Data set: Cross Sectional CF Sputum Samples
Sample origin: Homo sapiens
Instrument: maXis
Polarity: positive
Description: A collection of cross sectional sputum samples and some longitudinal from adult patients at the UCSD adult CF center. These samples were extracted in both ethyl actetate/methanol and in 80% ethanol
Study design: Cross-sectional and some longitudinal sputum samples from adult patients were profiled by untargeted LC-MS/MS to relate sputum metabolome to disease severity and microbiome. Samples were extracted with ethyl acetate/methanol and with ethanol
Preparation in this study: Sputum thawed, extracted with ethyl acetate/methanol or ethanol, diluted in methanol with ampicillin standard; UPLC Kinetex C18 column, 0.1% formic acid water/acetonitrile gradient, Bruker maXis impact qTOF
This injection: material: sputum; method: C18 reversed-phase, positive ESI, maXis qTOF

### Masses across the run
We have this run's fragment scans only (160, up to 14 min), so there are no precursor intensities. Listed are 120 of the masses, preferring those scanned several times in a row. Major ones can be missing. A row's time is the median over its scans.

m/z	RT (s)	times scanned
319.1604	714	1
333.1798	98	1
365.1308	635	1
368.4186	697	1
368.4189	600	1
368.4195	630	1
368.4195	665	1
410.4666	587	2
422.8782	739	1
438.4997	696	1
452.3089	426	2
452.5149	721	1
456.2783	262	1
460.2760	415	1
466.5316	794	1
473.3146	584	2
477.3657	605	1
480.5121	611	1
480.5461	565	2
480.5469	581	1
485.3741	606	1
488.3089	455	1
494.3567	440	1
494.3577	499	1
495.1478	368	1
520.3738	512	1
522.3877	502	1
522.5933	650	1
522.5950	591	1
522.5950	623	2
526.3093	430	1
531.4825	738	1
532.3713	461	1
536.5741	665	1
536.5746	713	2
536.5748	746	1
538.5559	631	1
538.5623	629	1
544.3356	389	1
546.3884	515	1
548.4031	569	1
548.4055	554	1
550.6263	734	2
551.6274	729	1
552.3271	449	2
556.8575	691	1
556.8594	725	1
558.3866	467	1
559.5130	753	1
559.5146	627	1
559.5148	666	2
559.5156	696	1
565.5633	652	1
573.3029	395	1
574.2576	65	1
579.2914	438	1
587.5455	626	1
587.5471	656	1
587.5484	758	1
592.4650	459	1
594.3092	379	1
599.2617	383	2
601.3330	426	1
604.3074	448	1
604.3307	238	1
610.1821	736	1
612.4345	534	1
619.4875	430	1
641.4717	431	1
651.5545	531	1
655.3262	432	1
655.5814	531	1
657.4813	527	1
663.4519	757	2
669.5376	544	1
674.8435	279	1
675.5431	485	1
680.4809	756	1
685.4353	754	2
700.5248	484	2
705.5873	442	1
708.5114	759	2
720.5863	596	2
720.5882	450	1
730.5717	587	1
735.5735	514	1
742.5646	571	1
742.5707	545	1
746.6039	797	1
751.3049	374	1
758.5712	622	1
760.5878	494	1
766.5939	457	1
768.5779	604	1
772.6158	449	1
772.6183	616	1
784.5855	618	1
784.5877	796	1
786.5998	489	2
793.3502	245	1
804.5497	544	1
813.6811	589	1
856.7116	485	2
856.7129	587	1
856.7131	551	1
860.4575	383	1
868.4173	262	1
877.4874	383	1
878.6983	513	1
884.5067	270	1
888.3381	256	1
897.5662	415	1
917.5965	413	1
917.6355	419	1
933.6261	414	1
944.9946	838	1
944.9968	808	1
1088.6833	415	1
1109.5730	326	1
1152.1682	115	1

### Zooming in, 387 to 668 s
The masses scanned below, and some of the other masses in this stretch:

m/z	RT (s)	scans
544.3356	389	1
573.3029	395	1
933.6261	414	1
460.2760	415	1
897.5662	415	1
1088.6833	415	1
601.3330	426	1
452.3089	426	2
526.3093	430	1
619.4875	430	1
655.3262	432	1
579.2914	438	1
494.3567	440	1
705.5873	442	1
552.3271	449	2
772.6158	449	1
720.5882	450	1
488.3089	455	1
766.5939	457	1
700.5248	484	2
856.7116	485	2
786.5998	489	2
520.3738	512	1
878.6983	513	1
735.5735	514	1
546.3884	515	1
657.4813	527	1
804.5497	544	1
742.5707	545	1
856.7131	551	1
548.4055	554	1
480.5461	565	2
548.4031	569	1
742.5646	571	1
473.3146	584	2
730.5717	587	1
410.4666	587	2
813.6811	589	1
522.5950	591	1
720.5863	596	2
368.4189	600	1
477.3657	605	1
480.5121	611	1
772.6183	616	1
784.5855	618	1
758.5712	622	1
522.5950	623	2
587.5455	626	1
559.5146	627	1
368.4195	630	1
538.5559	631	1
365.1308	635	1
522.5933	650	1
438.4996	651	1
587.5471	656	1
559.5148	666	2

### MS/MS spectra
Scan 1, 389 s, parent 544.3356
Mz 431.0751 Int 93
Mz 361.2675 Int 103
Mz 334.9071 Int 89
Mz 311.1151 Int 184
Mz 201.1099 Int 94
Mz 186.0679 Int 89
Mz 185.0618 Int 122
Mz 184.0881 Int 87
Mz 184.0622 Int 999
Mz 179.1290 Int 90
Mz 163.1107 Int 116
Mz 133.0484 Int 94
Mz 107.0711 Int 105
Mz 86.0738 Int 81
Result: Ion formula probably C28H51NO7P+. A better scan would help confirm this.

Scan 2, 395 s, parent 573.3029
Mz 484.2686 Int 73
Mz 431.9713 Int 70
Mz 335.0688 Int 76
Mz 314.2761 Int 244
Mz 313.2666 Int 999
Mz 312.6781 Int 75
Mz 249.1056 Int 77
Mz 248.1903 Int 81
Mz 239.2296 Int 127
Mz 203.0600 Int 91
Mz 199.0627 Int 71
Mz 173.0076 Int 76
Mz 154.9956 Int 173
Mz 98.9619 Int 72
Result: A weak lead: LPI 16:0, C25H49O12P, [M+H]+. (p = 0.58).
Annotated peaks:
- 173.0076: C6H5O6+

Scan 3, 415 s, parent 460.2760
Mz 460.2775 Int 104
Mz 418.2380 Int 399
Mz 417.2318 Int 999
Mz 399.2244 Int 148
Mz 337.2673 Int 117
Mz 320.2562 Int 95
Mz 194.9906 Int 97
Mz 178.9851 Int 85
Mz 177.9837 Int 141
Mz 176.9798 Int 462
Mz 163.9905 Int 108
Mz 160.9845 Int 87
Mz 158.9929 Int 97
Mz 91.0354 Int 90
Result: Ion formula probably C21H44NNaO6P+. A better scan would help confirm this. Much of the strong signal is not assigned to this ion.

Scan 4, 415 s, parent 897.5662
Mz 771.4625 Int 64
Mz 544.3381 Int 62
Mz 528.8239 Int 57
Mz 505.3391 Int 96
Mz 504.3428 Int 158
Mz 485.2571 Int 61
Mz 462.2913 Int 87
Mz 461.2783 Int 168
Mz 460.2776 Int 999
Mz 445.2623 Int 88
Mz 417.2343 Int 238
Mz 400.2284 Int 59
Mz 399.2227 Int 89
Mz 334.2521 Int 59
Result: A weak lead: LPE O-16:1, C21H44NO6P, [2M+Na]+. Another ion of the same compound would help confirm this. (p = 0.53).
Annotated peaks:
- 544.3381: C26H52NNaO7P+

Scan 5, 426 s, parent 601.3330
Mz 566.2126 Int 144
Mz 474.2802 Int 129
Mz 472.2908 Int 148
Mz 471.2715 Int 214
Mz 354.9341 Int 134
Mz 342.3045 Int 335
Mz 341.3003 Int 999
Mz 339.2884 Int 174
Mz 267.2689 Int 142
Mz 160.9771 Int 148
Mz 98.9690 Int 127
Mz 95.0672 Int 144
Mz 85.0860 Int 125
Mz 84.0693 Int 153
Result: Ion formula probably C27H54O12P+.

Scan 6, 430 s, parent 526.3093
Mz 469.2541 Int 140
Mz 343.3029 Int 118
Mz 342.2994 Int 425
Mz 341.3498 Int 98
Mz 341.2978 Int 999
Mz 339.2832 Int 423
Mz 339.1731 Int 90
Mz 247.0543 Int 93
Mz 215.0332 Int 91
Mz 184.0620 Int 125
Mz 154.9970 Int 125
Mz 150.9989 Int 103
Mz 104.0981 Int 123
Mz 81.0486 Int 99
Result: A weak lead: LPS 18:0, C24H48NO9P, [M+H]+. A better scan would help confirm this. (p = 0.67).
Annotated peaks:
- 215.0332: C12H7O4+
- 469.2541: C21H42O9P+ loss of C3H7N

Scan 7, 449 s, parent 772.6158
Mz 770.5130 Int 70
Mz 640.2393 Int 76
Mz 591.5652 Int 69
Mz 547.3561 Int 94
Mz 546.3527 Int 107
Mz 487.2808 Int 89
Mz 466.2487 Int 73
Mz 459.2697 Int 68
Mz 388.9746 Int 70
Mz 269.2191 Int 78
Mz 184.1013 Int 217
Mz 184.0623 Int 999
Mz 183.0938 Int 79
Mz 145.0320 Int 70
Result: Ion formula probably C44H87NO7P+. A better scan would help confirm this. Much of the strong signal is not assigned to this ion.

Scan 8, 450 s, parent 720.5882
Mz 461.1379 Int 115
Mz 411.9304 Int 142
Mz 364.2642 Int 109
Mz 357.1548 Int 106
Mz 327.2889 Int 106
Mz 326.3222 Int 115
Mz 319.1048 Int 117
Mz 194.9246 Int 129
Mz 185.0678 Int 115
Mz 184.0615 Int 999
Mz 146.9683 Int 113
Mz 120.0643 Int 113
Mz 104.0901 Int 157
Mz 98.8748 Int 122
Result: Ion formula probably C40H83NO7P+.

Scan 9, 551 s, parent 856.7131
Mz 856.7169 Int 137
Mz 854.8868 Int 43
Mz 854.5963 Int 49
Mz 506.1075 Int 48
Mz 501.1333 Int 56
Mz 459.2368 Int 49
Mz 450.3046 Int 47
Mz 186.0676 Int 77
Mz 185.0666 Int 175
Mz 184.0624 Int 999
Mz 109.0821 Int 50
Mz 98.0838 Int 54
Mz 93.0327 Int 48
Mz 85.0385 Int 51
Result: Ion formula probably C50H99NO7P+. A better scan would help confirm this. Much of the strong signal is not assigned to this ion.

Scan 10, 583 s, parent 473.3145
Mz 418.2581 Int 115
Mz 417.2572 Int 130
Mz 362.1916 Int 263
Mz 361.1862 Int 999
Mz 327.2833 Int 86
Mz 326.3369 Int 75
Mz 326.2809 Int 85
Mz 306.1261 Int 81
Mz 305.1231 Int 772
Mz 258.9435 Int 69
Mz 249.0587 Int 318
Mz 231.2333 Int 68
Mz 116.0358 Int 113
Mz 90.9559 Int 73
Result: Ion formula probably C29H46O3P+. A better scan would help confirm this. Much of the strong signal is not assigned to this ion.

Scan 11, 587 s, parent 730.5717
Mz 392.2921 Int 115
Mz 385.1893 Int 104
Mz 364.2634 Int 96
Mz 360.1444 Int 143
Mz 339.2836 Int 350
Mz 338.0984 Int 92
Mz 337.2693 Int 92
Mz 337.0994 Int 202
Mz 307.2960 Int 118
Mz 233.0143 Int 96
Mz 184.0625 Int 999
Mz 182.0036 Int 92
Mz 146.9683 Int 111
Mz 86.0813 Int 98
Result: Ion formula probably C41H81NO7P+. A better scan would help confirm this. Much of the strong signal is not assigned to this ion.

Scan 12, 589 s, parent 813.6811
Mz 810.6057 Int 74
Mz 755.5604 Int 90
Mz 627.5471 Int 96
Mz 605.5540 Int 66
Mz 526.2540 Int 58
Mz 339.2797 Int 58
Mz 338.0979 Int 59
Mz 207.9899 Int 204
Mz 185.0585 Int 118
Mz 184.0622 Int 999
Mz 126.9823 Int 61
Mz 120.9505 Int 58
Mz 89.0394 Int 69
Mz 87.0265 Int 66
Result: A weak lead: SM 42:2;O2, C47H93N2O6P, [M+H]+. A better scan would help confirm this. (p = 0.65).
Annotated peaks:
- 89.0394: C7H5+
- 184.0622: C11H8N2O+•
- 627.5471: C38H76O4P+

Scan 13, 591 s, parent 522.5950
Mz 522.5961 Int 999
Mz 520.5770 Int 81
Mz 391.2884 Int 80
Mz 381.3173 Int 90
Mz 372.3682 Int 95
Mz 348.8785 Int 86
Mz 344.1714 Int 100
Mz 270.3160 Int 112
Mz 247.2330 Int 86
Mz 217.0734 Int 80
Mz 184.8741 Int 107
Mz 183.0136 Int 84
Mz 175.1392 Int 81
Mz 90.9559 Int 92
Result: Ion formula probably C36H76N+.

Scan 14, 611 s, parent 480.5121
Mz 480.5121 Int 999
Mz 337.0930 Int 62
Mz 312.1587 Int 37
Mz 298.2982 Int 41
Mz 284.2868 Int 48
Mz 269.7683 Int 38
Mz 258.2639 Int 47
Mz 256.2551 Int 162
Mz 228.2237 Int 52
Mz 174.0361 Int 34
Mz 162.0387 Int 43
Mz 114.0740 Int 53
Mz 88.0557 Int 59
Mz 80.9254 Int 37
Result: Ion formula probably C32H66NO+. A better scan would help confirm this.

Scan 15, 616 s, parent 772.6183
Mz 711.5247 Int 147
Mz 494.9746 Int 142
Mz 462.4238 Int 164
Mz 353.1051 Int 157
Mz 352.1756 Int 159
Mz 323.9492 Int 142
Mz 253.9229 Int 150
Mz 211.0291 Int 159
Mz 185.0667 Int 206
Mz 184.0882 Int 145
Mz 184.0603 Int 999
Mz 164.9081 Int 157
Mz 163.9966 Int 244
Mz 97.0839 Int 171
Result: Ion formula probably C44H87NO7P+. A better scan would help confirm this.

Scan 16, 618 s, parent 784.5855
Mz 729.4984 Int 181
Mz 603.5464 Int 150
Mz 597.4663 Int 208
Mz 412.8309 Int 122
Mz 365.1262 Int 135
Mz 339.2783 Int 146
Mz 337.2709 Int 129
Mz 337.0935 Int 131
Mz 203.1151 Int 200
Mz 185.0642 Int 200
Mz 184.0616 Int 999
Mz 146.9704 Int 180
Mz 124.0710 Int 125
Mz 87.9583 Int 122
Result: A weak lead: PC 36:3, C44H82NO8P, [M+H]+. A better scan would help confirm this. (p = 0.68).
Annotated peaks:
- 184.0616: C8H10NO4+
- 597.4663: C35H66O5P+

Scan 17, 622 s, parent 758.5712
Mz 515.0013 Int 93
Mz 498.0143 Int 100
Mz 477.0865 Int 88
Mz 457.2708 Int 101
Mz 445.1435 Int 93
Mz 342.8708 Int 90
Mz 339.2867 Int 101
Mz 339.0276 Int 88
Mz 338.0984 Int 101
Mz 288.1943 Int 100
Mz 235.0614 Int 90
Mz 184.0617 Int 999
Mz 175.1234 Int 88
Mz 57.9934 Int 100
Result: Ion formula probably C42H81NO8P+. A better scan would help confirm this.

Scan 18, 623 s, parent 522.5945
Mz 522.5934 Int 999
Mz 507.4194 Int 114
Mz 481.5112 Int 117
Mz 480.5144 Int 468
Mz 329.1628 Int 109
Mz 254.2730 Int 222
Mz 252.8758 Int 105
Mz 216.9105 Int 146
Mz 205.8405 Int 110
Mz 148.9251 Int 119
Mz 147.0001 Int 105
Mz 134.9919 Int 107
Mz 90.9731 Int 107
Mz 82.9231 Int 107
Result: Ion formula probably C36H76N+. A better scan would help confirm this. Much of the strong signal is not assigned to this ion.

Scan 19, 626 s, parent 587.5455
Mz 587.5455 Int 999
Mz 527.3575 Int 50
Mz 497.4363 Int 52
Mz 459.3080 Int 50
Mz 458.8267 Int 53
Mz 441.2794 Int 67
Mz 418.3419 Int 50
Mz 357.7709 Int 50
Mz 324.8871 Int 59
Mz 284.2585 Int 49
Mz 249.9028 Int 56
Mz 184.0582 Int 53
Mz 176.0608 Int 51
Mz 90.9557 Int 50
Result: Ion formula probably C36H72N2NaO2+. Another ion of the same compound would help confirm this.

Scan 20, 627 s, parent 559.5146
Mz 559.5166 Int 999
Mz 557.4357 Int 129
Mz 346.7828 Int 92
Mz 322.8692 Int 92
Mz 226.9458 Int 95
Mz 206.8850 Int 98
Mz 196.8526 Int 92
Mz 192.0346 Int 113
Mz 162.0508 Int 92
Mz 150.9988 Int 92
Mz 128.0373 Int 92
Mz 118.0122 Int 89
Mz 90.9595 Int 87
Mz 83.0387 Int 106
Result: Ion formula probably C34H68N2NaO2+. Another ion of the same compound would help confirm this.

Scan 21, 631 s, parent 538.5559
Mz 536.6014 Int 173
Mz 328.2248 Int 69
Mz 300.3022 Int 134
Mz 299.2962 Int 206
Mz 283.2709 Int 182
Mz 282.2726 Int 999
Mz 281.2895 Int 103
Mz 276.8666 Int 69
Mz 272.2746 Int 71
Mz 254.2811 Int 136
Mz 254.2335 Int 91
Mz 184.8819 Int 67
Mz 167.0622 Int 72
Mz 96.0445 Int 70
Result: Ion formula probably C35H72NO2+. Much of the strong signal is not assigned to this ion.

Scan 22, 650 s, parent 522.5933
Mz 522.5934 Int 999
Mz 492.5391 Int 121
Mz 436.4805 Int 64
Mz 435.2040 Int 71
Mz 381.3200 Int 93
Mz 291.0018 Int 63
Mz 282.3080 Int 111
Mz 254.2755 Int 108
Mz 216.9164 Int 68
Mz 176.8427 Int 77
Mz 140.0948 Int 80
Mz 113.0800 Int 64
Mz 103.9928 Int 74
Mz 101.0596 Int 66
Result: Ion formula probably C36H76N+. A better scan would help confirm this.

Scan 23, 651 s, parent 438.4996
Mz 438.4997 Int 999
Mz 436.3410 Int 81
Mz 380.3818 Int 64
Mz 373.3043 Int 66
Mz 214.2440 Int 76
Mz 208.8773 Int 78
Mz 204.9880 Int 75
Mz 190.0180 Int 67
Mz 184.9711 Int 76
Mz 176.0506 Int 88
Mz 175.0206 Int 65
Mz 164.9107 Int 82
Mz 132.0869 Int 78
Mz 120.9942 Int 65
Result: Ion formula probably C30H64N+. A better scan would help confirm this.

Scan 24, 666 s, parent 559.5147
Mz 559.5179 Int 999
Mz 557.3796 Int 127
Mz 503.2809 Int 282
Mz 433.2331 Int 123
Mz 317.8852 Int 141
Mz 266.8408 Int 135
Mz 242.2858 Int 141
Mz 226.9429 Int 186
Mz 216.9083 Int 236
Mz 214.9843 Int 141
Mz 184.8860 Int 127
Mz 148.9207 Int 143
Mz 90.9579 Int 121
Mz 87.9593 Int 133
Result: Ion formula probably C34H68N2NaO2+. Another ion of the same compound would help confirm this. Much of the strong signal is not assigned to this ion.

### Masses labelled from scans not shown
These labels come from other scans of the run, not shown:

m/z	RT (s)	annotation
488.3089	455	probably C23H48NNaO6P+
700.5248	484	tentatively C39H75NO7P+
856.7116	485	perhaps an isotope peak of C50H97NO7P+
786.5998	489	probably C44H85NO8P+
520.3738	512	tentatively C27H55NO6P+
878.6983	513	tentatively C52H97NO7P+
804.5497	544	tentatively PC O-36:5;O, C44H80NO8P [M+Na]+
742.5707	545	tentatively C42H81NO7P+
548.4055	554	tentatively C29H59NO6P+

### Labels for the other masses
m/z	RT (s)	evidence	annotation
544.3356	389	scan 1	tentatively C28H51NO7P+
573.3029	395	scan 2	tentatively LPI 16:0, C25H49O12P [M+H]+
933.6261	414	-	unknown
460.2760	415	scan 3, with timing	probably [M+Na]+ of the molecule that gives 897.5662 (tentatively LPE O-16:1)
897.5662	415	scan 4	tentatively LPE O-16:1, C21H44NO6P [2M+Na]+
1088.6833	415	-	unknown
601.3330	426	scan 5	tentatively C27H54O12P+
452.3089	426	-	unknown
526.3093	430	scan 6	tentatively LPS 18:0, C24H48NO9P [M+H]+
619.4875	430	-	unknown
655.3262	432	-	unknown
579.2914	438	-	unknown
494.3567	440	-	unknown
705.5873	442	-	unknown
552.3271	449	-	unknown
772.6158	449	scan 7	tentatively C44H87NO7P+ (the spectrum may be mixed)
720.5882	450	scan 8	tentatively C40H83NO7P+
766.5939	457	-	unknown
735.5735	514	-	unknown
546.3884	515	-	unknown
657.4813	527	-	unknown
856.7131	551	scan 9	tentatively C50H99NO7P+ (the spectrum may be mixed)
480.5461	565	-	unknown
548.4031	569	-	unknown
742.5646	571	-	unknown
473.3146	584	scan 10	tentatively C29H46O3P+ (the spectrum may be mixed)
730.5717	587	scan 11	tentatively C41H81NO7P+ (the spectrum may be mixed)
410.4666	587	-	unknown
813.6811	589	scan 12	tentatively SM 42:2;O2, C47H93N2O6P [M+H]+
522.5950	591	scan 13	tentatively C36H76N+
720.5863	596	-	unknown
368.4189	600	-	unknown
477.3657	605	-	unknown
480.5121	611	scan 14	tentatively C32H66NO+
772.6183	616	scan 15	tentatively C44H87NO7P+
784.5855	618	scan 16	tentatively PC 36:3, C44H82NO8P [M+H]+
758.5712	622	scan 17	tentatively C42H81NO8P+
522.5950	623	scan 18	tentatively C36H76N+ (the spectrum may be mixed)
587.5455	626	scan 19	tentatively C36H72N2NaO2+
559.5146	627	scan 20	tentatively C34H68N2NaO2+
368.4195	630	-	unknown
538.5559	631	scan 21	tentatively C35H72NO2+ (the spectrum may be mixed)
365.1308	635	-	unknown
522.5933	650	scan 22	tentatively C36H76N+
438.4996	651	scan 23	tentatively C30H64N+
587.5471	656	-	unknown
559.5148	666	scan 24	tentatively C34H68N2NaO2+ (the spectrum may be mixed)

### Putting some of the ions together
- At 415 s, 2 masses probably come from one molecule, tentatively LPE O-16:1 (C21H44NO6P): 897.5662 [2M+Na]+ and 460.2760 [M+Na]+.